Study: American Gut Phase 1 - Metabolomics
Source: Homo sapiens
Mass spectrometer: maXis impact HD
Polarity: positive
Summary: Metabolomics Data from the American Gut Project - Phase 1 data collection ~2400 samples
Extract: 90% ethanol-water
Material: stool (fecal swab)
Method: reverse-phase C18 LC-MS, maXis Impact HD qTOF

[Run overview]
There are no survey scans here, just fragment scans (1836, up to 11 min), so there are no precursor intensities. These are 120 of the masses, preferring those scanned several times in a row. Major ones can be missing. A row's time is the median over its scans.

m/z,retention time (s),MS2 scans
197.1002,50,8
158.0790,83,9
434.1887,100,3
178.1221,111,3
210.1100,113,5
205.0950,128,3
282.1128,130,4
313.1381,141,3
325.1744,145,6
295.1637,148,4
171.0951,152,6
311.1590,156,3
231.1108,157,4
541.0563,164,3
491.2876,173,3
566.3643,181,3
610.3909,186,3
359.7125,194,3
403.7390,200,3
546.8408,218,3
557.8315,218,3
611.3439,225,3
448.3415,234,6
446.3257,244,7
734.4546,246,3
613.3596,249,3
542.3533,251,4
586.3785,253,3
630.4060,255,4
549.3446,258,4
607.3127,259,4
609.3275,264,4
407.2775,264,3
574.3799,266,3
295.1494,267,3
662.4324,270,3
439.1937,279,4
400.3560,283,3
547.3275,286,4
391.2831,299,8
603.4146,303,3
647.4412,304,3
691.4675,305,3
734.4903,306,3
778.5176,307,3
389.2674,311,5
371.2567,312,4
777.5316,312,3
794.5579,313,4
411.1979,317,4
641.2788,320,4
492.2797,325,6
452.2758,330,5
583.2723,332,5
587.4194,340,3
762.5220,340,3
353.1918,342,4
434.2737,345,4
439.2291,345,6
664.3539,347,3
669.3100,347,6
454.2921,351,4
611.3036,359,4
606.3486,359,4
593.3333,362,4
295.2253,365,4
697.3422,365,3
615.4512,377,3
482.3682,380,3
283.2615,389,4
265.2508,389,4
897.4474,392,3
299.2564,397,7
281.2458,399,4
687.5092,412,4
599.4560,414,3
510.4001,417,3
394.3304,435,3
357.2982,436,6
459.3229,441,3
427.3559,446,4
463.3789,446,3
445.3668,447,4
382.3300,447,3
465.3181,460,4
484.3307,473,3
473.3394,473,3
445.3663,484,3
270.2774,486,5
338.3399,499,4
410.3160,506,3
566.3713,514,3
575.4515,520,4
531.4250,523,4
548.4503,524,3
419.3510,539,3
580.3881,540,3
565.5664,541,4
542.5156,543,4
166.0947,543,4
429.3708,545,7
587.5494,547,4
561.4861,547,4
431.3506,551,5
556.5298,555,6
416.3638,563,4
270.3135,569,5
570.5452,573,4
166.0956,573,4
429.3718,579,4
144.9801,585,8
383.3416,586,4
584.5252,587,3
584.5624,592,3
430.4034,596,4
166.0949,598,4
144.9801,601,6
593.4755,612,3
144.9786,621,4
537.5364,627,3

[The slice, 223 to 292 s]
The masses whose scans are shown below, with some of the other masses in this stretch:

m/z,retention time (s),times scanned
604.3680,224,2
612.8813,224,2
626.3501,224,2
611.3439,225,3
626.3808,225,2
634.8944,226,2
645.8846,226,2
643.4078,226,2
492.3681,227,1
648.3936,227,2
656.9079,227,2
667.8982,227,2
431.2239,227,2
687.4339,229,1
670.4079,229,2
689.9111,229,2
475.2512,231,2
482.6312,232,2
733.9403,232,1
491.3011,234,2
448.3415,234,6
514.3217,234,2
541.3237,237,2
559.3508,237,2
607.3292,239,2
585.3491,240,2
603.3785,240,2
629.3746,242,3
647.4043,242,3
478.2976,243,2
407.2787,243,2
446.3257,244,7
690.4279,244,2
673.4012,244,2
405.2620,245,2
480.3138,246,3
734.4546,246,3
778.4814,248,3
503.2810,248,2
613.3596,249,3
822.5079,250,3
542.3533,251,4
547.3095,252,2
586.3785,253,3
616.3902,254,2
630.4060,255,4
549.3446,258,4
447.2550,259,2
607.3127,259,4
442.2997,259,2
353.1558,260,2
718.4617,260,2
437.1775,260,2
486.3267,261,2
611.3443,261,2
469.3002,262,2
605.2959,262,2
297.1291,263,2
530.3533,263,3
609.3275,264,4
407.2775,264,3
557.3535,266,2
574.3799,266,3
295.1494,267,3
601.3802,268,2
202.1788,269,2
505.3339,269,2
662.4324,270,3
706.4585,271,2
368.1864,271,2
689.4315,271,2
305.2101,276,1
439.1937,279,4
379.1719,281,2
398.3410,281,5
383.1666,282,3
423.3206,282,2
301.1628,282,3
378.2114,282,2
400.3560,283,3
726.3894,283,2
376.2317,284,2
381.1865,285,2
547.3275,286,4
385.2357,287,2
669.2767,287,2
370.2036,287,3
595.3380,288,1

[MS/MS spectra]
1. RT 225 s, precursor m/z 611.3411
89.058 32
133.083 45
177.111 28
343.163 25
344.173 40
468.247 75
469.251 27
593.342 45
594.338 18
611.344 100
Likely formula C33H46N4O7 ([M+H]+, ion C33H47N4O7+). (p = 0.88). Likely class: Tetrapyrroles and derivatives.
Annotated peaks: m/z 344.173 C22H22N3O+

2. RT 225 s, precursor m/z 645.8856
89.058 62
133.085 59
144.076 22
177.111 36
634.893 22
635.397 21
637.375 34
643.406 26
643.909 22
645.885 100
Small ions: 89.058 C4H9O2+. Formula: undetermined. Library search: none.

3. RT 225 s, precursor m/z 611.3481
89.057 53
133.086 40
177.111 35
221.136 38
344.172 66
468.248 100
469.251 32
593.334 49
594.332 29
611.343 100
Tentative composition C33H47N4O7+. This scan alone may not settle the call. (p = 0.53).
Annotated peaks: m/z 611.343 precursor; m/z 344.172 C22H22N3O+

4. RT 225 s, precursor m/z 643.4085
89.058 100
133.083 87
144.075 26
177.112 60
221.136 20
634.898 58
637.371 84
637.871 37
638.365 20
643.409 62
Small ions: 89.058 C4H9O2+. Formula: undetermined. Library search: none.

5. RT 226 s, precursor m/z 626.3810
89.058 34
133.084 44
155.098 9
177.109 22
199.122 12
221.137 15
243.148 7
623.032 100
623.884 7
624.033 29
Small ions: 89.058 C4H9O2+. Formula: undetermined. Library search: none.

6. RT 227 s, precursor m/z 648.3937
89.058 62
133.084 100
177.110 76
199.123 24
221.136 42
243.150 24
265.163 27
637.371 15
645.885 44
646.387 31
Tentative composition C32H58NO12+. This scan alone may not settle the call. (p = 0.76).
Annotated peaks: m/z 265.163 C12H25O6+; m/z 221.136 C10H21O5+; m/z 177.110 C8H17O4+; m/z 133.084 C6H13O3+; m/z 89.058 C4H9O2+

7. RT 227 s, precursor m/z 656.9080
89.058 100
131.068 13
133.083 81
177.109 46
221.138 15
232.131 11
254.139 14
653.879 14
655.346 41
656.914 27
Small ions: 89.058 C4H9O2+. Formula: undetermined. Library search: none.

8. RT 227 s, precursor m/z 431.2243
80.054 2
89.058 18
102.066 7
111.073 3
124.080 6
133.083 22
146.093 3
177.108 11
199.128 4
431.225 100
Tentative composition C19H36NaO9+. Another ion of the same compound would help confirm this.

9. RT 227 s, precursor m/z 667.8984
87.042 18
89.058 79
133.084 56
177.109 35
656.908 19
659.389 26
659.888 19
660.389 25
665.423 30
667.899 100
Small ions: 89.058 C4H9O2+, 87.042 C4H7O2+. Formula: undetermined. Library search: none.

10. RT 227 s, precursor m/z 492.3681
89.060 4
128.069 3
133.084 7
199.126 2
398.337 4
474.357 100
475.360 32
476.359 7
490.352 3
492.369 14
Likely formula C29H49NO5 ([M+H]+, ion C29H50NO5+). (p = 0.87). Likely class: Steroids and steroid derivatives.
Annotated peaks: m/z 492.369 precursor; m/z 474.357 C29H48NO4+ (H2O lost)

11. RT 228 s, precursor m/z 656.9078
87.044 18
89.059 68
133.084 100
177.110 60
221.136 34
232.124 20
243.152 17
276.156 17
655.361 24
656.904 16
Small ions: 89.059 C4H9O2+, 87.044 C4H7O2+. Formula: undetermined. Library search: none.

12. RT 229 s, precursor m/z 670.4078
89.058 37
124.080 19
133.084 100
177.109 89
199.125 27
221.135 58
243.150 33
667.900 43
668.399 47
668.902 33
Small ions: 89.058 C4H9O2+. Formula: undetermined. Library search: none.

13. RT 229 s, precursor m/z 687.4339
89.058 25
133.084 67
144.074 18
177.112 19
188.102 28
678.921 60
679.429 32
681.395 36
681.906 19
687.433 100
Small ions: 144.074 C5H10N3O2+, 89.058 C4H9O2+. Formula: undetermined. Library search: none.

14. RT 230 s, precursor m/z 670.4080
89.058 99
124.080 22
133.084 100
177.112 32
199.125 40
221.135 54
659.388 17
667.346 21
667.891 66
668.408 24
Small ions: 89.058 C4H9O2+. Formula: undetermined. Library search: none.

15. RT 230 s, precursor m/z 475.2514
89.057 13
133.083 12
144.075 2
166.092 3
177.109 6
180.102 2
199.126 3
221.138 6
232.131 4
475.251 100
Tentative composition C21H40NaO10+. Another ion of the same compound would help confirm this.

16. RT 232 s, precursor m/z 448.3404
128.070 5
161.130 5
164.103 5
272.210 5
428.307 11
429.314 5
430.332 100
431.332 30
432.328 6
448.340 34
The ion is C27H46NO4+.

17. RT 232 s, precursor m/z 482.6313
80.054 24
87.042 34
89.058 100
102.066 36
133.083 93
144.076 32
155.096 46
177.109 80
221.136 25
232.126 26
Small ions: 89.058 C4H9O2+, 87.042 C4H7O2+. Formula: undetermined. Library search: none.

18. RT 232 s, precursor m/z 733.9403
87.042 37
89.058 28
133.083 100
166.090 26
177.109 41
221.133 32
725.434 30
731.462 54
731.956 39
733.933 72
Small ions: 89.058 C4H9O2+, 87.042 C4H7O2+. Formula: undetermined. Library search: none.

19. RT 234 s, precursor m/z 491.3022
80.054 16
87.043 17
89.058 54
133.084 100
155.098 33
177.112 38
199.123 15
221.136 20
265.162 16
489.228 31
Small ions: 89.058 C4H9O2+, 87.043 C4H7O2+. Formula: undetermined. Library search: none.

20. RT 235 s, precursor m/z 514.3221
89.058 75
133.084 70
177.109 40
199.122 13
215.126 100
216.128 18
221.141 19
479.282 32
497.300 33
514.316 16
Likely formula C23H44O11 ([M+NH4]+, ion C23H48NO11+). (p = 0.89).
Candidates for C23H44O11 [M+NH4]+, with the chance of each: O=C(O)CCCCCCCC(=O)OCCOCCOCCOCCOCCOCCOCCO (in silico), p=18%; not listed, p=82%
Annotated peaks: m/z 514.316 precursor; m/z 479.282 C23H43O10+ (H2O + NH3 lost); m/z 215.126 C11H19O4+; m/z 177.109 C8H17O4+; m/z 133.084 C6H13O3+; m/z 89.058 C4H9O2+

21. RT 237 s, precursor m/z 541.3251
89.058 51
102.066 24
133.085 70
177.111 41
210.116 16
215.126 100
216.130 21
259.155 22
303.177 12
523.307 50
Likely formula C25H48O12 ([M+H]+, ion C25H49O12+). This scan alone may not settle the call. (p = 0.82).
Candidates for C25H48O12 [M+H]+, with the chance of each: O=C(O)CCCCCCCC(=O)OCCOCCOCCOCCOCCOCCOCCOCCO (in silico), p=15%; not listed, p=85%
Annotated peaks: m/z 523.307 C25H47O11+ (H2O lost); m/z 303.177 C15H27O6+; m/z 215.126 C11H19O4+; m/z 177.111 C8H17O4+; m/z 133.085 C6H13O3+; m/z 89.058 C4H9O2+

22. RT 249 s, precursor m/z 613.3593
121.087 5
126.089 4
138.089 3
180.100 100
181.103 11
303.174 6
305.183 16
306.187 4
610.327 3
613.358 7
Tentative composition C33H49N4O7+. (p = 0.70). Likely class: Tetrapyrroles and derivatives.
Annotated peaks: m/z 613.358 precursor; m/z 305.183 C17H25N2O3+; m/z 180.100 C10H14NO2+

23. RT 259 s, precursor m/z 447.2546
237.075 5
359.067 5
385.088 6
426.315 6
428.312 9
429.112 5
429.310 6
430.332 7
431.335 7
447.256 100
The ion is C20H40NaO9+. Another ion of the same compound would help confirm this.

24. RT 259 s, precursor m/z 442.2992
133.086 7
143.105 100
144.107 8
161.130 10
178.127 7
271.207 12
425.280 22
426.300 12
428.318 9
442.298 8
[M+NH4]+ of C20H40O9, probably CCCCCC(=O)OCCOCCOCCOCCOCCOCCOCCO. (p = 0.70). Likely class: Fatty Acyls. This scan alone may not settle the call.
Candidates for C20H40O9 [M+NH4]+, with the chance of each: CCCCCC(=O)OCCOCCOCCOCCOCCOCCOCCO, p=70%; not listed, p=30%
Annotated peaks: m/z 442.298 precursor; m/z 161.130 C12H17+; m/z 143.105 C8H15O2+ (piece *CCOC(=O)CCCCC)

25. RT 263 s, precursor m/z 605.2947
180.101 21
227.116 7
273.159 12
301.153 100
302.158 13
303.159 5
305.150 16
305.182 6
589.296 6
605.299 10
Likely formula C33H40N4O7 ([M+H]+, ion C33H41N4O7+). (p = 0.82). Likely class: Tetrapyrroles and derivatives.
Annotated peaks: m/z 305.182 C17H25N2O3+; m/z 305.150 C21H21O2+; m/z 227.116 C14H15N2O+; m/z 180.101 C10H14NO2+

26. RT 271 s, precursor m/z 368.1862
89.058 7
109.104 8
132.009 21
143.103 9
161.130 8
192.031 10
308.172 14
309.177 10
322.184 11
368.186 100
Tentative composition C19H30NO4S+. This scan alone may not settle the call. (p = 0.86).
Annotated peaks: m/z 368.186 precursor; m/z 322.184 C18H28NO2S+ (CH2O2 lost); m/z 192.031 C6H10NO4S+; m/z 161.130 C12H17+

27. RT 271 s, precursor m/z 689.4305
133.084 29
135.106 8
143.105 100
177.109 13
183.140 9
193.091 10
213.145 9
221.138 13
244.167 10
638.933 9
Tentative composition C32H65O15+. Another ion of the same compound would help confirm this. (p = 0.76).
Annotated peaks: m/z 221.138 C10H21O5+; m/z 213.145 C12H21O3+; m/z 177.109 C8H17O4+; m/z 143.105 C8H15O2+; m/z 133.084 C6H13O3+

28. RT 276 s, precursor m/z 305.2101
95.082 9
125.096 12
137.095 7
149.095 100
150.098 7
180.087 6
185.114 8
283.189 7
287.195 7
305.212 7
Likely formula C19H28O3 ([M+H]+, ion C19H29O3+). (p = 0.79).
Annotated peaks: m/z 287.195 C19H27O2+ (H2O lost); m/z 185.114 C10H17O3+; m/z 149.095 C10H13O+; m/z 137.095 C9H13O+; m/z 125.096 C8H13O+

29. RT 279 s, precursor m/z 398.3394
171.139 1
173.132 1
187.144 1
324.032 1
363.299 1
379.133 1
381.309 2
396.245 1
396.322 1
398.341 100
The ion is C27H44NO+. This scan alone may not settle the call.

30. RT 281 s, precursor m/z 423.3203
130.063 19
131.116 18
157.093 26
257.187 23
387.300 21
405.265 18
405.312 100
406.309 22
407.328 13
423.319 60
Tentative composition C24H43N2O4+. This scan alone may not settle the call.

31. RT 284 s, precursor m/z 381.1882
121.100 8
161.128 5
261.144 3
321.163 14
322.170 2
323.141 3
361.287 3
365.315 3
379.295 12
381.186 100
Tentative composition C18H30NaO7+. This scan alone may not settle the call. (p = 0.79).
Annotated peaks: m/z 381.186 precursor; m/z 323.141 C15H24NaO6+ (C3H6O lost); m/z 321.163 C16H26NaO5+ (C2H4O2 lost); m/z 121.100 C9H13+

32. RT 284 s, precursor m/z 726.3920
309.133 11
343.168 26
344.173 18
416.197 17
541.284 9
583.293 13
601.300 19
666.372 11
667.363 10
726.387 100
Precursor loses C2H4O2 to 666.372. Formula: undetermined. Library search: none.

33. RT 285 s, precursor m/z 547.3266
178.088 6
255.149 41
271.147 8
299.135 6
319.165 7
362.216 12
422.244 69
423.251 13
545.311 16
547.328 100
Tentative composition C32H43N4O4+. (p = 0.69). Likely class: Tetrapyrroles and derivatives. This scan alone may not settle the call.
Annotated peaks: m/z 547.328 precursor; m/z 423.251 C27H35O4+; m/z 422.244 C30H32NO+; m/z 319.165 C22H23O2+; m/z 299.135 C17H19N2O3+; m/z 271.147 C21H19+

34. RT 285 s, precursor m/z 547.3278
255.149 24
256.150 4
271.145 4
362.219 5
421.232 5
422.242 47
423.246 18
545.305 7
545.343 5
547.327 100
Tentative composition C32H43N4O4+. (p = 0.70). Likely class: Tetrapyrroles and derivatives.
Annotated peaks: m/z 547.327 precursor; m/z 421.232 C27H33O4+; m/z 362.219 C23H28N3O+; m/z 271.145 C21H19+; m/z 255.149 C16H19N2O+

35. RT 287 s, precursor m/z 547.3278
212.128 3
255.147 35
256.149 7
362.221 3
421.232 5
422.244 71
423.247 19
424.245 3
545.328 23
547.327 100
Likely formula C32H42N4O4 ([M+H]+, ion C32H43N4O4+). (p = 0.76). Likely class: Tetrapyrroles and derivatives.
Annotated peaks: m/z 547.327 precursor; m/z 424.245 C26H34NO4+; m/z 422.244 C30H32NO+; m/z 421.232 C27H33O4+; m/z 255.147 C16H19N2O+

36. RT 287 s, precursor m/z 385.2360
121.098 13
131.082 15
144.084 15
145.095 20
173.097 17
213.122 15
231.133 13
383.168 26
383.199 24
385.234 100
Tentative composition C24H33O4+.

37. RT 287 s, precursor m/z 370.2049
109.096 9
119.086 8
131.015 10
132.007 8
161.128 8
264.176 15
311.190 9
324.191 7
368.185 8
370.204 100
Tentative composition C19H32NO4S+. This scan alone may not settle the call. (p = 0.77).
Annotated peaks: m/z 370.204 precursor; m/z 264.176 C16H26NS+; m/z 131.015 C5H7O2S+; m/z 119.086 C9H11+

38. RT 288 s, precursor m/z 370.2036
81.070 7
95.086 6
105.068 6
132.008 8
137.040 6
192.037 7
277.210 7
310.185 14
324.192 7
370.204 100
Tentative composition C19H32NO4S+. This scan alone may not settle the call.

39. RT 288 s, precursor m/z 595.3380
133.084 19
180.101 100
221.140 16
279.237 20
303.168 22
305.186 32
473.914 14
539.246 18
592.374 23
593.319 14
Tentative composition C33H45N4O6+. What was isolated is the M+2 isotope of that ion. (p = 0.58)

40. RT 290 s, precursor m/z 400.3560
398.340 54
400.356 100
The ion is C27H46NO+. This scan alone may not settle the call.

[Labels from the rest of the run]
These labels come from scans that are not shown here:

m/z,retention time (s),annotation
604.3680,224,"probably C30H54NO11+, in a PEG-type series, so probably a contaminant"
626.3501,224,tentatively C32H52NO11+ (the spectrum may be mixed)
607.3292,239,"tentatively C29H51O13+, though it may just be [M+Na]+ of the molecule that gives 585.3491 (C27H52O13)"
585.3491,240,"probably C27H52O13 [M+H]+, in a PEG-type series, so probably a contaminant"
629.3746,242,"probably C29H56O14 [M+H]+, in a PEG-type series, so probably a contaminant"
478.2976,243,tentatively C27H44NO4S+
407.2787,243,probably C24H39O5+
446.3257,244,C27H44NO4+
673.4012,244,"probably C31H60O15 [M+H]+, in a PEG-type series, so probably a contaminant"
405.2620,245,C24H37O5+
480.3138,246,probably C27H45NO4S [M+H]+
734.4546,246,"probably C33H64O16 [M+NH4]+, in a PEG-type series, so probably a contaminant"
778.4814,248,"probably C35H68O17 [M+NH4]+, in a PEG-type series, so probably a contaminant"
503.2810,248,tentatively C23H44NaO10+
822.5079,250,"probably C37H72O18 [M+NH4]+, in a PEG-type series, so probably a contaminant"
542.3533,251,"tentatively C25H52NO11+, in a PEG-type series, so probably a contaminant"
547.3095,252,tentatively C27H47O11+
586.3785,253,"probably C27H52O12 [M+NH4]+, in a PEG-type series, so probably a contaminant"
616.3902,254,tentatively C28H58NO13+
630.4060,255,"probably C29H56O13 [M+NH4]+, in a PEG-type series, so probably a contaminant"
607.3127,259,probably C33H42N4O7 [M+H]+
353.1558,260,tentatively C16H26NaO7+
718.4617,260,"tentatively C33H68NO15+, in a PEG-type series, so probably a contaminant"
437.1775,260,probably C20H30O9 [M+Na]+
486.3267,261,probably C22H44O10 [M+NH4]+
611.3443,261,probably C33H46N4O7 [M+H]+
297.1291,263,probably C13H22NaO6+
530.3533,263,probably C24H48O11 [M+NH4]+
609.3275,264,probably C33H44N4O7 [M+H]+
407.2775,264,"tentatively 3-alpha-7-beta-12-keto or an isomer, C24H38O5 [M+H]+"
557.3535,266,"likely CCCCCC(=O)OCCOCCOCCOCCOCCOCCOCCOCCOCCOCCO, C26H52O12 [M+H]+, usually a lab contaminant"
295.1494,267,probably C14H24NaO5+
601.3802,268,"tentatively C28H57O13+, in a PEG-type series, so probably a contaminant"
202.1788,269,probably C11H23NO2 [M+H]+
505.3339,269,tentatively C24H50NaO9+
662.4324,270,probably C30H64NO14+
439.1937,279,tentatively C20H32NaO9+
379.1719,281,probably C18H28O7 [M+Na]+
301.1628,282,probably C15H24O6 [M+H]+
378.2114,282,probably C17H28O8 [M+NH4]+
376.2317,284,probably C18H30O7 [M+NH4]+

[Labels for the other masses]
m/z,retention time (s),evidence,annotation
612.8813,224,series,"probably a PEG-type polymer or detergent, in a series with steps of C2H4O"
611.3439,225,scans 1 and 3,probably C33H46N4O7 [M+H]+
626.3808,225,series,"probably a PEG-type polymer or detergent, in a series with steps of C2H4O"
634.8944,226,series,"probably a PEG-type polymer or detergent, in a series with steps of C2H4O"
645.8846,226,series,"probably a PEG-type polymer or detergent, in a series with steps of C2H4O"
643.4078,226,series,"probably a PEG-type polymer or detergent, in a series with steps of C2H4O"
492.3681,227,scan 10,probably C29H49NO5 [M+H]+
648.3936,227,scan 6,"tentatively C32H58NO12+, in a PEG-type series, so probably a contaminant"
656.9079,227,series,"probably a PEG-type polymer or detergent, in a series with steps of C2H4O"
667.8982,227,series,"probably a PEG-type polymer or detergent, in a series with steps of C2H4O"
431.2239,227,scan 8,tentatively C19H36NaO9+
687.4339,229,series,"probably a PEG-type polymer or detergent, in a series with steps of C2H4O"
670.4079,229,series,"probably a PEG-type polymer or detergent, in a series with steps of C2H4O"
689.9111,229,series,"probably a PEG-type polymer or detergent, in a series with steps of C2H4O"
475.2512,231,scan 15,tentatively C21H40NaO10+
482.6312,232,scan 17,unknown
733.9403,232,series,"probably a PEG-type polymer or detergent, in a series with steps of C2H4O"
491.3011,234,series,"probably a PEG-type polymer or detergent, in a series with steps of C2H4O"
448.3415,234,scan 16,probably C27H46NO4+
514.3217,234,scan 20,probably C23H44O11 [M+NH4]+
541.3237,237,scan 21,"probably C25H48O12 [M+H]+, in a PEG-type series, so probably a contaminant"
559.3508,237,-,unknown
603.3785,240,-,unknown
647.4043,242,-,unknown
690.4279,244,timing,"probably [M+NH4]+ of the molecule that gives 673.4012 (C31H60O15), in a PEG-type series, so probably a contaminant"
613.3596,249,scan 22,tentatively C33H49N4O7+
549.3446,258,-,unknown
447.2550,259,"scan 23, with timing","probably [M+Na]+ of the molecule that gives 442.2997 (likely CCCCCC(=O)OCCOCCOCCOCCOCCOCCOCCO), usually a lab contaminant"
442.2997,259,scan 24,"likely CCCCCC(=O)OCCOCCOCCOCCOCCOCCOCCO, C20H40O9 [M+NH4]+, usually a lab contaminant"
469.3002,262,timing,probably [M+H]+ of the molecule that gives 486.3267 (C22H44O10)
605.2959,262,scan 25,probably C33H40N4O7 [M+H]+
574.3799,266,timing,"probably [M+NH4]+ of the molecule that gives 557.3535 (likely CCCCCC(=O)OCCOCCOCCOCCOCCOCCOCCOCCOCCOCCO), usually a lab contaminant"
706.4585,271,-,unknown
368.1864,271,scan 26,tentatively C19H30NO4S+
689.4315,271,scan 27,"tentatively C32H65O15+, in a PEG-type series, so probably a contaminant"
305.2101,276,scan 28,probably C19H28O3 [M+H]+
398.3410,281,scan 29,probably C27H44NO+
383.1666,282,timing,probably [M+Na]+ of the molecule that gives 378.2114 (C17H28O8)
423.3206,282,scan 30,tentatively C24H43N2O4+
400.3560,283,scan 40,probably C27H46NO+
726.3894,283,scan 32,unknown
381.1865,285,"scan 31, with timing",probably [M+Na]+ of the molecule that gives 376.2317 (C18H30O7)
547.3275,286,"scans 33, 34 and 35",probably C32H42N4O4 [M+H]+
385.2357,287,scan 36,tentatively C24H33O4+
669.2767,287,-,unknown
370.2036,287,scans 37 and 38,tentatively C19H32NO4S+
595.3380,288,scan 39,perhaps an isotope peak of C33H45N4O6+

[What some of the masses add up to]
- At 244 s, 2 masses probably come from one molecule, C31H60O15, in a PEG-type series, so probably a contaminant: 673.4012 [M+H]+ and 690.4279 [M+NH4]+.
- At 259 s, 2 masses probably come from one molecule, likely CCCCCC(=O)OCCOCCOCCOCCOCCOCCOCCO (C20H40O9), usually a lab contaminant: 442.2997 [M+NH4]+ and 447.2550 [M+Na]+.
- At 261 s, 2 masses probably come from one molecule, C22H44O10: 486.3267 [M+NH4]+ and 469.3002 [M+H]+.
- At 266 s, 2 masses probably come from one molecule, likely CCCCCC(=O)OCCOCCOCCOCCOCCOCCOCCOCCOCCOCCO (C26H52O12), usually a lab contaminant: 557.3535 [M+H]+ and 574.3799 [M+NH4]+.
- At 282 s, 2 masses probably come from one molecule, C17H28O8: 378.2114 [M+NH4]+ and 383.1666 [M+Na]+.
- At 284 s, 2 masses probably come from one molecule, C18H30O7: 376.2317 [M+NH4]+ and 381.1865 [M+Na]+.